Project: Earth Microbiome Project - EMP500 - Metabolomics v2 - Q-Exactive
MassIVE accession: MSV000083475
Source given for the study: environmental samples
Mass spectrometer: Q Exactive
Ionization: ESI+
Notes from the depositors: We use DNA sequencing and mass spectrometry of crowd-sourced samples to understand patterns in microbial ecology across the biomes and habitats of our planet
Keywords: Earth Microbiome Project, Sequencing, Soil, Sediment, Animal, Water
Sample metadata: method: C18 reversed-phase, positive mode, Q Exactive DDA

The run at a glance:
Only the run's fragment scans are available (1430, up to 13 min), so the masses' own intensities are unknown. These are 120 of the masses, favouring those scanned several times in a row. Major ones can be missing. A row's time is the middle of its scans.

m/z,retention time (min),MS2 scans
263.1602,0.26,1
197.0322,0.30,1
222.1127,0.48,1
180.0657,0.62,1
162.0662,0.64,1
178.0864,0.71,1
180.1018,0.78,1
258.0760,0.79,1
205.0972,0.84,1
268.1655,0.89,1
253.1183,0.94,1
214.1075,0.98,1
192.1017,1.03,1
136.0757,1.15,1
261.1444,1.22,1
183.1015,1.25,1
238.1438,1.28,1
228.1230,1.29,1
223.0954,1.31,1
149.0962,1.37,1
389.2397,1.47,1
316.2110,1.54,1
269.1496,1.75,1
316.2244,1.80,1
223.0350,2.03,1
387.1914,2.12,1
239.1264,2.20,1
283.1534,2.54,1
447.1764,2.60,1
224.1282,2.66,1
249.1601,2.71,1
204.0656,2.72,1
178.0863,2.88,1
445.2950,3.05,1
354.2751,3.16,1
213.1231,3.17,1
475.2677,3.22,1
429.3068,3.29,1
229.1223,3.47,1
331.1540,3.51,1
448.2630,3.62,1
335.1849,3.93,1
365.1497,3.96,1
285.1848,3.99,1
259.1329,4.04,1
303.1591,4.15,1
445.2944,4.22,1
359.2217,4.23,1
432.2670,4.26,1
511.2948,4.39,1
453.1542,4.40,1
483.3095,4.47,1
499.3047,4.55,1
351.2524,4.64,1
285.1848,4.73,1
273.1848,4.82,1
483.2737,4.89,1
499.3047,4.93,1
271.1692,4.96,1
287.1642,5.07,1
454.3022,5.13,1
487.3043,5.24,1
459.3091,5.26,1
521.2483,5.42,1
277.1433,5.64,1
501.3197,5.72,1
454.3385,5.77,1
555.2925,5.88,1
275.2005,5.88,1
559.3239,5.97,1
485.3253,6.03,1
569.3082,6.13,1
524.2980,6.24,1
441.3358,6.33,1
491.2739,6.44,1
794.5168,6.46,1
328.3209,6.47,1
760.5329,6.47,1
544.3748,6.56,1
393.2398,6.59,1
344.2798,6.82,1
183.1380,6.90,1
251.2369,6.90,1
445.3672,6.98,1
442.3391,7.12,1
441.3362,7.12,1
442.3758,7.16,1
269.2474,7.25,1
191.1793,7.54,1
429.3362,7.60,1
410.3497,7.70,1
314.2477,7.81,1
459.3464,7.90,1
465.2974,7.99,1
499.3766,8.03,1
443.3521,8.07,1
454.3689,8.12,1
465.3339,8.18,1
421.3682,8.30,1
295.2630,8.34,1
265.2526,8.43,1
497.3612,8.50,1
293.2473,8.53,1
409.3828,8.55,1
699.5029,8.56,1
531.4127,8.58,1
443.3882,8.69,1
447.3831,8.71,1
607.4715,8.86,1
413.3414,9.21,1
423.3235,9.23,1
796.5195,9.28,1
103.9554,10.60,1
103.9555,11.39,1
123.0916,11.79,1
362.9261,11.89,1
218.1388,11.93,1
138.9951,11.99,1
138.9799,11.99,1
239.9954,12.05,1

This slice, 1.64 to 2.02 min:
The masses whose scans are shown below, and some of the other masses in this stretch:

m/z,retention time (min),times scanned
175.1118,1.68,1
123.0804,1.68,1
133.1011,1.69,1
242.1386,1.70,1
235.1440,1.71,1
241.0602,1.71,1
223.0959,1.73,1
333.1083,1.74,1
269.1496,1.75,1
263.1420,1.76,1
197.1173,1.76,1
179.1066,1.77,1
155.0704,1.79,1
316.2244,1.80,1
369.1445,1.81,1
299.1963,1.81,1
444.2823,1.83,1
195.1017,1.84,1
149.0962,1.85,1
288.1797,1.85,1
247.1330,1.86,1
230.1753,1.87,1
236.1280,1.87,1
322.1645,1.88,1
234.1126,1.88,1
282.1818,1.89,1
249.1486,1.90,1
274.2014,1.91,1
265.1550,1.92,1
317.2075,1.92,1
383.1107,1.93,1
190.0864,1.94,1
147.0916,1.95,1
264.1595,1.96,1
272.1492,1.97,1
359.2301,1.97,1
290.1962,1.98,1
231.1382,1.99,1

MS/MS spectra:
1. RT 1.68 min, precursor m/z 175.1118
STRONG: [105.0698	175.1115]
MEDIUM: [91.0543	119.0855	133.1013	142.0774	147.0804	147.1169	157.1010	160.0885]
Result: Precursor loses H2O to 157.1010, C2H4 to 147.0804. Small ions: 157.1010 C12H13+, 119.0855 C9H11+, 105.0698 C8H9+, 91.0543 C7H7+.

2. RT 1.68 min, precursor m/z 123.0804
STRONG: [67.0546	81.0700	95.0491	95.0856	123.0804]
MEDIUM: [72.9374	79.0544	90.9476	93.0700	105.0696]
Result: Composition C8H11O+; not identified further. (p = 1.00).
Assigned peaks: 67.0546 = C5H7+; 79.0544 = C6H7+; 81.0700 = C6H9+; 93.0700 = C7H9+; 95.0491 = C6H7O+; 95.0856 = C7H11+; 105.0696 = C8H9+; 123.0804 = C8H11O+ (precursor)

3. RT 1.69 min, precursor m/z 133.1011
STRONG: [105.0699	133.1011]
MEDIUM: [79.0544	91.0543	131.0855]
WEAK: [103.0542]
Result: Composition C10H13+; not identified further. (p = 1.00).
Assigned peaks: 79.0544 = C6H7+; 91.0543 = C7H7+; 103.0542 = C8H7+; 105.0699 = C8H9+

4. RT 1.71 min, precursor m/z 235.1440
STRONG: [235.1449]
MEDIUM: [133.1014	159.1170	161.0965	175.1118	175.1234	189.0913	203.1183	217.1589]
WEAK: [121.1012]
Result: Ion formula probably C13H19N2O2+. (p = 0.88). Class: Cinnamic acids and derivatives. A better scan would help confirm this.
Assigned peaks: 161.0965 = C11H13O+; 175.1118 = C12H15O+; 175.1234 = C11H15N2+; 189.0913 = C12H13O2+; 203.1183 = C12H15N2O+; 235.1449 = C13H19N2O2+ (precursor)

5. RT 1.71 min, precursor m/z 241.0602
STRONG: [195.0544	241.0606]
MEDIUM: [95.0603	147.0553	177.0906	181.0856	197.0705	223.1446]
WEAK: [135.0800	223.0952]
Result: Ion formula probably C13H9N2O3+. A better scan would help confirm this.

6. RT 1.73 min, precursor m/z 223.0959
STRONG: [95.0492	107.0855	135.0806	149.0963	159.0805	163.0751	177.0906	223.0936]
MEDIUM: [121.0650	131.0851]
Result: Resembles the [M+H-H2O]+ spectrum of artemisinin (CC1CCC2C(C)C(=O)OC3OC4(C)CCC1C32OO4, m/z 265.1434); the precursor differs by -C3H6. That gives C12H15O4+. The formula is firmer than the structure.
Assigned peaks: 95.0492 = C6H7O+; 107.0855 = C8H11+; 121.0650 = C8H9O+; 131.0851 = C10H11+; 135.0806 = C9H11O+; 149.0963 = C10H13O+; 159.0805 = C11H11O+; 163.0751 = C10H11O2+; 177.0906 = C11H13O2+

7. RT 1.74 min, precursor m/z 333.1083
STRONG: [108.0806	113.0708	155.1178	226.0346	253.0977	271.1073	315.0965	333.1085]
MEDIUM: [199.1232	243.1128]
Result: Formula only (level 4): C16H16N2O6, [M+H]+.
Assigned peaks: 108.0806 = C7H10N+; 113.0708 = C5H9N2O+; 199.1232 = C13H15N2+; 226.0346 = C9H8NO6+; 243.1128 = C14H15N2O2+; 253.0977 = C15H13N2O2+; 271.1073 = C15H15N2O3+; 333.1085 = C16H17N2O6+ (precursor)

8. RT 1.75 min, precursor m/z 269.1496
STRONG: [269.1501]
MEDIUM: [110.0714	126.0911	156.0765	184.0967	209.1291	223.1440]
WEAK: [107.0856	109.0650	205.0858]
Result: Likely formula C13H20N2O4 ([M+H]+, ion C13H21N2O4+). (p = 0.75).
Assigned peaks: 107.0856 = C8H11+; 109.0650 = C7H9O+; 126.0911 = C7H12NO+; 184.0967 = C9H14NO3+; 205.0858 = C12H13O3+; 209.1291 = C11H17N2O2+; 223.1440 = C12H19N2O2+; 269.1501 = C13H21N2O4+ (precursor)

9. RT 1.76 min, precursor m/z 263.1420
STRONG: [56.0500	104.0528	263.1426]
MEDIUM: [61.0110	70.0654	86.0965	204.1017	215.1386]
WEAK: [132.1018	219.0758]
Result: Likely formula C11H22N2O3S ([M+H]+, ion C11H23N2O3S+). (p = 0.96). Class: Carboxylic acids and derivatives.
Assigned peaks: 56.0500 = C3H6N+; 61.0110 = C2H5S+; 70.0654 = C4H8N+; 86.0965 = C5H12N+; 104.0528 = C4H10NS+; 132.1018 = C6H14NO2+; 215.1386 = C10H19N2O3+; 263.1426 = C11H23N2O3S+ (precursor)

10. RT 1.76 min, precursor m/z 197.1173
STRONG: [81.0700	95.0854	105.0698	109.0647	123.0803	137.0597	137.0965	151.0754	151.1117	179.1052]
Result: Likely formula C11H16O3 ([M+H]+, ion C11H17O3+). (p = 0.76).
Assigned peaks: 81.0700 = C6H9+; 95.0854 = C7H11+; 105.0698 = C8H9+; 109.0647 = C7H9O+; 123.0803 = C8H11O+; 137.0597 = C8H9O2+; 137.0965 = C9H13O+; 151.0754 = C9H11O2+; 151.1117 = C10H15O+

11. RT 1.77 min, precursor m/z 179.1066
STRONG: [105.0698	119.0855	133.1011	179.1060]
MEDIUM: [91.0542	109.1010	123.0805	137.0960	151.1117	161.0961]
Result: Appears at about the same time as scan 10, and the two masses fit one molecule, C11H16O3, as [M+H]+ there and [M+H-H2O]+ here. So this ion is probably C11H15O2+.
Assigned peaks: 91.0542 = C7H7+; 105.0698 = C8H9+; 109.1010 = C8H13+; 119.0855 = C9H11+; 123.0805 = C8H11O+; 137.0960 = C9H13O+; 151.1117 = C10H15O+; 161.0961 = C11H13O+; 179.1060 = C11H15O2+ (precursor)

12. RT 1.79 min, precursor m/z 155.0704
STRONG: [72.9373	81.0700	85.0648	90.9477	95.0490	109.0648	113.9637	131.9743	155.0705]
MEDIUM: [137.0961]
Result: Likely formula C8H10O3 ([M+H]+, ion C8H11O3+). (p = 0.72).
Assigned peaks: 81.0700 = C6H9+; 85.0648 = C5H9O+; 95.0490 = C6H7O+; 109.0648 = C7H9O+; 155.0705 = C8H11O3+ (precursor)

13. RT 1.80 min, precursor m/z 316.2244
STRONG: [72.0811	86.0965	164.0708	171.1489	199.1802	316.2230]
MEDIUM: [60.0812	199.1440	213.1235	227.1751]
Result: Likely formula C15H29N3O4 ([M+H]+, ion C15H30N3O4+). (p = 0.93).
Assigned peaks: 60.0812 = C3H10N+; 72.0811 = C4H10N+; 86.0965 = C5H12N+; 164.0708 = C9H10NO2+; 171.1489 = C9H19N2O+; 199.1440 = C10H19N2O2+; 199.1802 = C11H23N2O+; 213.1235 = C10H17N2O3+; 227.1751 = C12H23N2O2+; 316.2230 = C15H30N3O4+ (precursor)

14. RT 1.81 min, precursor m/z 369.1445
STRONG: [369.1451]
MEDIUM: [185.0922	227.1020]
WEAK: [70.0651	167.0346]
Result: Ion formula probably C20H21N2O5+. (p = 0.65).
Assigned peaks: 70.0651 = C4H8N+; 167.0346 = C8H7O4+; 185.0922 = C8H13N2O3+; 227.1020 = C10H15N2O4+; 369.1451 = C20H21N2O5+ (precursor)

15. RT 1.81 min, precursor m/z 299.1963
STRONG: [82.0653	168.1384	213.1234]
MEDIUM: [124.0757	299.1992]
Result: Ion formula probably C15H27N2O4+. (p = 0.55).
Assigned peaks: 82.0653 = C5H8N+; 124.0757 = C7H10NO+; 168.1384 = C10H18NO+; 213.1234 = C10H17N2O3+; 299.1992 = C15H27N2O4+ (precursor)
Chance of each structure for C15H26N2O4 [M+H]+: O=C(O)CC1CCN(C(=O)NCCOC2CCCC2)CC1: 17%; other: 83%

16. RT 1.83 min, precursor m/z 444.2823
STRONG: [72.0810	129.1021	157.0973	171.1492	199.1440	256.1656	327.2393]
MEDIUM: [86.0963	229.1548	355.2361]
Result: Likely formula C20H37N5O6 ([M+H]+, ion C20H38N5O6+). (p = 0.94). Class: Carboxylic acids and derivatives.
Assigned peaks: 72.0810 = C4H10N+; 86.0963 = C5H12N+; 129.1021 = C6H13N2O+; 157.0973 = C7H13N2O2+; 171.1492 = C9H19N2O+; 199.1440 = C10H19N2O2+; 229.1548 = C11H21N2O3+; 256.1656 = C12H22N3O3+; 327.2393 = C16H31N4O3+
Chance of each structure for C20H37N5O6 [M+H]+: CC(NC(=O)C(NC(=O)C(NC(=O)C(NC(=O)CN)C(C)C)C(C)C)C(C)C)C(=O)O (in silico): 12%; CC(NC(=O)C(NC(=O)C(NC(=O)CN)C(C)C)C(C)C)C(=O)NC(C(=O)O)C(C)C (in silico): 3%; other: 85%

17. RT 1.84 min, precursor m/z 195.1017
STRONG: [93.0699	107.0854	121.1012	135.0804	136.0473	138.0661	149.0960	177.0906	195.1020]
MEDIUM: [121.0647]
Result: Likely formula C11H14O3 ([M+H]+, ion C11H15O3+). (p = 0.84).
Assigned peaks: 93.0699 = C7H9+; 107.0854 = C8H11+; 121.0647 = C8H9O+; 135.0804 = C9H11O+; 149.0960 = C10H13O+; 177.0906 = C11H13O2+; 195.1020 = C11H15O3+ (precursor)

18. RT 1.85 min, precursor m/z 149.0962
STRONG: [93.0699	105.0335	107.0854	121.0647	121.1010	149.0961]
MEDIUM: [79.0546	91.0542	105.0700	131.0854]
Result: Composition C10H13O+; not identified further. (p = 1.00).
Assigned peaks: 79.0546 = C6H7+; 91.0542 = C7H7+; 93.0699 = C7H9+; 105.0335 = C7H5O+; 105.0700 = C8H9+; 107.0854 = C8H11+; 121.0647 = C8H9O+; 131.0854 = C10H11+; 149.0961 = C10H13O+ (precursor)

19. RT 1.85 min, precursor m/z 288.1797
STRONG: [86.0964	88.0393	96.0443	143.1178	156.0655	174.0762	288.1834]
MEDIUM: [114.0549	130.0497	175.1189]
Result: Ion formula probably C14H26NO5+. A better scan would help confirm this. (p = 0.58).
Assigned peaks: 86.0964 = C5H12N+; 88.0393 = C3H6NO2+; 96.0443 = C5H6NO+; 114.0549 = C5H8NO2+; 130.0497 = C5H8NO3+; 156.0655 = C7H10NO3+; 174.0762 = C7H12NO4+; 288.1834 = C14H26NO5+ (precursor)

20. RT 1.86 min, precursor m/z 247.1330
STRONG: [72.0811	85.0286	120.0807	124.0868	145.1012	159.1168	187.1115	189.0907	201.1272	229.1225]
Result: Precursor loses H2O to 229.1225, CH2O2 to 201.1272, C2H4O2 to 187.1115. Small ions: 124.0868 C6H10N3+, 85.0286 C4H5O2+, 72.0811 C4H10N+.

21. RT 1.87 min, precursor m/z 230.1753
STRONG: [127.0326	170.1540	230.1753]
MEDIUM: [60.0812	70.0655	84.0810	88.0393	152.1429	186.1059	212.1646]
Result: Ion formula probably C12H24NO3+. (p = 0.80).
Assigned peaks: 60.0812 = C3H10N+; 70.0655 = C4H8N+; 84.0810 = C5H10N+; 88.0393 = C3H6NO2+; 152.1429 = C10H18N+; 170.1540 = C10H20NO+; 212.1646 = C12H22NO2+; 230.1753 = C12H24NO3+ (precursor)

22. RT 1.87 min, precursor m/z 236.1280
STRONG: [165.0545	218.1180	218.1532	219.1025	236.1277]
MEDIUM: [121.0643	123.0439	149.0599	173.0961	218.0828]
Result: Likely formula C13H17NO3 ([M+H]+, ion C13H18NO3+). (p = 0.81).
Assigned peaks: 121.0643 = C8H9O+; 123.0439 = C7H7O2+; 149.0599 = C9H9O2+; 165.0545 = C9H9O3+; 173.0961 = C12H13O+; 218.1180 = C13H16NO2+; 219.1025 = C13H15O3+; 236.1277 = C13H18NO3+ (precursor)
Chance of each structure for C13H17NO3 [M+H]+: O=C(O)C(Cc1ccc(O)cc1)NCC1CC1: 24%; other: 76%

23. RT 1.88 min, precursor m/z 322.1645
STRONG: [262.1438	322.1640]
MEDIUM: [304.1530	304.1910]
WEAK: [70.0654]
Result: Likely formula C17H23NO5 ([M+H]+, ion C17H24NO5+). (p = 0.78).
Assigned peaks: 70.0654 = C4H8N+; 262.1438 = C15H20NO3+; 322.1640 = C17H24NO5+ (precursor)

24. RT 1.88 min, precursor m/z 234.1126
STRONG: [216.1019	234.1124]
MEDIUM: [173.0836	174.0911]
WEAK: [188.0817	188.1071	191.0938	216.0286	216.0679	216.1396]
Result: Composition C13H16NO3+; not identified further. (p = 0.97).
Assigned peaks: 173.0836 = C11H11NO+•; 174.0911 = C11H12NO+; 188.1071 = C12H14NO+; 191.0938 = C11H13NO2+•; 216.1019 = C13H14NO2+; 234.1124 = C13H16NO3+ (precursor)

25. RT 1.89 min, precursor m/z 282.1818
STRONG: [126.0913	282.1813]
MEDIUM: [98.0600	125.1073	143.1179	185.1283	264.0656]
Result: Small ions: 143.1179 C7H15N2O+, 126.0913 C7H12NO+, 125.1073 C7H13N2+, 98.0600 C5H8NO+. Tentative formulas, best first: C14H24N3O3+ 0.26.

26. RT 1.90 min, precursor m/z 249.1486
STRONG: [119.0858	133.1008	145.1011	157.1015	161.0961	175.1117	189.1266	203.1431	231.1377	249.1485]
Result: Precursor loses H2O to 231.1377, CH2O2 to 203.1431, C2H4O2 to 189.1266. Small ions: 157.1015 C12H13+, 119.0858 C9H11+.

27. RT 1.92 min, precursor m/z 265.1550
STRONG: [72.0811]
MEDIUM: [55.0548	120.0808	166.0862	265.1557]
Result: Putatively Valylphenylalanine (C14H20N2O3, [M+H]+): CC(C)C(N)C(=O)NC(Cc1ccccc1)C(=O)O. Compound class: Organic acids and derivatives / Carboxylic acids and derivatives.
Assigned peaks: 55.0548 = C4H7+; 72.0811 = C4H10N+ valine immonium; 120.0808 = C8H10N+ phenylalanine immonium; 166.0862 = C9H12NO2+ (piece *NC(Cc1ccccc1)C(=O)O); 265.1557 = C14H21N2O3+ (precursor)

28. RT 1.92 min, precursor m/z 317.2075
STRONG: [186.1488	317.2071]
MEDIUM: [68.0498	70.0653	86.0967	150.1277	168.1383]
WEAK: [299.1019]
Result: Small ions: 168.1383 C10H18NO+, 150.1277 C10H16N+, 86.0967 C5H12N+, 70.0653 C4H8N+, 68.0498 C4H6N+. Tentative formulas, best first: C15H29N2O5+ 0.18.

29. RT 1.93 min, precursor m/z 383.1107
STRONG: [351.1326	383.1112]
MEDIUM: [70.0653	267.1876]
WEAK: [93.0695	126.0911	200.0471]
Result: Small ions: 126.0911 C7H12NO+, 93.0695 C7H9+, 70.0653 C4H8N+.

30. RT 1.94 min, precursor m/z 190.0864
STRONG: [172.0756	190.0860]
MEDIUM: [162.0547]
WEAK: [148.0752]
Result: Composition C11H12NO2+; not identified further. (p = 0.97).
Assigned peaks: 148.0752 = C9H10NO+; 162.0547 = C9H8NO2+; 172.0756 = C11H10NO+; 190.0860 = C11H12NO2+ (precursor)
Chance of each structure for C11H11NO2 [M+H]+: 1-(5-hydroxy-1H-indol-3-yl)propan-2-one, CC(=O)Cc1c[nH]c2ccc(O)cc12: 22%; Indole-3-propionic acid, O=C(O)CCc1c[nH]c2ccccc12: 7%; 3-ethyl-1H-indole-5-carboxylic acid, CCc1c[nH]c2ccc(C(=O)O)cc12: 3%; other: 68%

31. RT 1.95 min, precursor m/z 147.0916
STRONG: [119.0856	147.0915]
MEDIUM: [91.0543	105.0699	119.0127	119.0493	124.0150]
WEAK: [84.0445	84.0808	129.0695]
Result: Likely formula C9H10N2 ([M+H]+, ion C9H11N2+).

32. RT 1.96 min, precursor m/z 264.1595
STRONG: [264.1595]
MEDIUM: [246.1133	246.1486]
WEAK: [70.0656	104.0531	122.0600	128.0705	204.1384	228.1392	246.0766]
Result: Composition C15H22NO3+; not identified further. (p = 0.97).
Assigned peaks: 70.0656 = C4H8N+; 122.0600 = C7H8NO+; 128.0705 = C6H10NO2+; 204.1384 = C13H18NO+; 228.1392 = C15H18NO+; 246.1486 = C15H20NO2+; 264.1595 = C15H22NO3+ (precursor)

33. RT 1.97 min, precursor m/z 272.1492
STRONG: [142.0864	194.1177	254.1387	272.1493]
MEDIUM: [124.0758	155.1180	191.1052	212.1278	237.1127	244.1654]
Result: Likely formula C13H21NO5 ([M+H]+, ion C13H22NO5+). (p = 0.70).
Assigned peaks: 124.0758 = C7H10NO+; 142.0864 = C7H12NO2+; 194.1177 = C11H16NO2+; 212.1278 = C11H18NO3+; 237.1127 = C13H17O4+; 254.1387 = C13H20NO4+; 272.1493 = C13H22NO5+ (precursor)

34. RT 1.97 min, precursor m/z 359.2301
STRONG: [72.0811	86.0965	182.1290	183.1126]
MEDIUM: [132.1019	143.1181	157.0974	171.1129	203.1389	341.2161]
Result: Likely formula C16H30N4O5 ([M+H]+, ion C16H31N4O5+). (p = 0.97). Class: Polypeptides.
Assigned peaks: 72.0811 = C4H10N+; 86.0965 = C5H12N+; 132.1019 = C6H14NO2+; 143.1181 = C7H15N2O+; 157.0974 = C7H13N2O2+; 171.1129 = C8H15N2O2+; 182.1290 = C9H16N3O+; 183.1126 = C9H15N2O2+; 203.1389 = C9H19N2O3+

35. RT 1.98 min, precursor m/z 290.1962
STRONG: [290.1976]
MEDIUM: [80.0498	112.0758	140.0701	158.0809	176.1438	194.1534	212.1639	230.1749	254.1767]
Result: Likely formula C14H27NO5 ([M+H]+, ion C14H28NO5+). (p = 0.81).
Assigned peaks: 80.0498 = C5H6N+; 112.0758 = C6H10NO+; 140.0701 = C7H10NO2+; 158.0809 = C7H12NO3+; 176.1438 = C12H18N+; 194.1534 = C12H20NO+; 212.1639 = C12H22NO2+; 230.1749 = C12H24NO3+; 290.1976 = C14H28NO5+ (precursor)

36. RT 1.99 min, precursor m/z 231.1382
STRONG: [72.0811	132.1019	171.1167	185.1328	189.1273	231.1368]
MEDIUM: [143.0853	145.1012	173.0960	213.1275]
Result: Precursor loses H2O to 213.1275, C2H2O to 189.1273, CH2O2 to 185.1328, C2H4O2 to 171.1167. Small ions: 171.1167 C13H15+, 143.0853 C11H11+, 72.0811 C4H10N+.

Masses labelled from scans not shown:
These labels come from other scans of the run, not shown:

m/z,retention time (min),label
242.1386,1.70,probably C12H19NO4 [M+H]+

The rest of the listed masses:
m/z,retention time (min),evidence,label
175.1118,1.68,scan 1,unlabelled
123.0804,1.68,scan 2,C8H11O+
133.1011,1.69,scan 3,C10H13+
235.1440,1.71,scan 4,tentatively C13H19N2O2+
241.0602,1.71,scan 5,tentatively C13H9N2O3+
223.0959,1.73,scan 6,C12H15O4+
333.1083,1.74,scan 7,probably C16H16N2O6 [M+H]+
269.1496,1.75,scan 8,probably C13H20N2O4 [M+H]+
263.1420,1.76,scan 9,probably C11H22N2O3S [M+H]+
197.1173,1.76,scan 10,probably C11H16O3 [M+H]+
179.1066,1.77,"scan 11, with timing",probably [M+H-H2O]+ of the molecule that gives 197.1173 (C11H16O3)
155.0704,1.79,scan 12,probably C8H10O3 [M+H]+
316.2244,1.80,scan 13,probably C15H29N3O4 [M+H]+
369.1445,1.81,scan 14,tentatively C20H21N2O5+
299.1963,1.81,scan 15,tentatively C15H27N2O4+
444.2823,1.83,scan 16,probably C20H37N5O6 [M+H]+
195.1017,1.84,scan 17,probably C11H14O3 [M+H]+
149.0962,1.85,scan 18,C10H13O+
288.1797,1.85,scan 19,tentatively C14H26NO5+
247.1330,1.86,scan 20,unlabelled
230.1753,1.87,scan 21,tentatively C12H24NO3+
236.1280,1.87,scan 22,probably C13H17NO3 [M+H]+
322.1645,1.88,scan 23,probably C17H23NO5 [M+H]+
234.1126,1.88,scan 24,C13H16NO3+
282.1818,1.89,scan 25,unlabelled
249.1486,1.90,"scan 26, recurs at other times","unlabelled (perhaps background, or a peak's tail)"
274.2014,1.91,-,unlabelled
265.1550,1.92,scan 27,"putatively Valylphenylalanine, C14H20N2O3 [M+H]+"
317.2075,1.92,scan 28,unlabelled
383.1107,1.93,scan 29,unlabelled
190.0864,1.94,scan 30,C11H12NO2+
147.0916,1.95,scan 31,probably C9H10N2 [M+H]+
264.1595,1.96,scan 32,C15H22NO3+
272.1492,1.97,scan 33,probably C13H21NO5 [M+H]+
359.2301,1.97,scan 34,probably C16H30N4O5 [M+H]+
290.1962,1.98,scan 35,probably C14H27NO5 [M+H]+
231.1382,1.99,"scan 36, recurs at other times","unlabelled (perhaps background, or a peak's tail)"

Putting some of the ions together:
- At 1.76 min, 2 masses probably come from one molecule, C11H16O3: 197.1173 [M+H]+ and 179.1066 [M+H-H2O]+.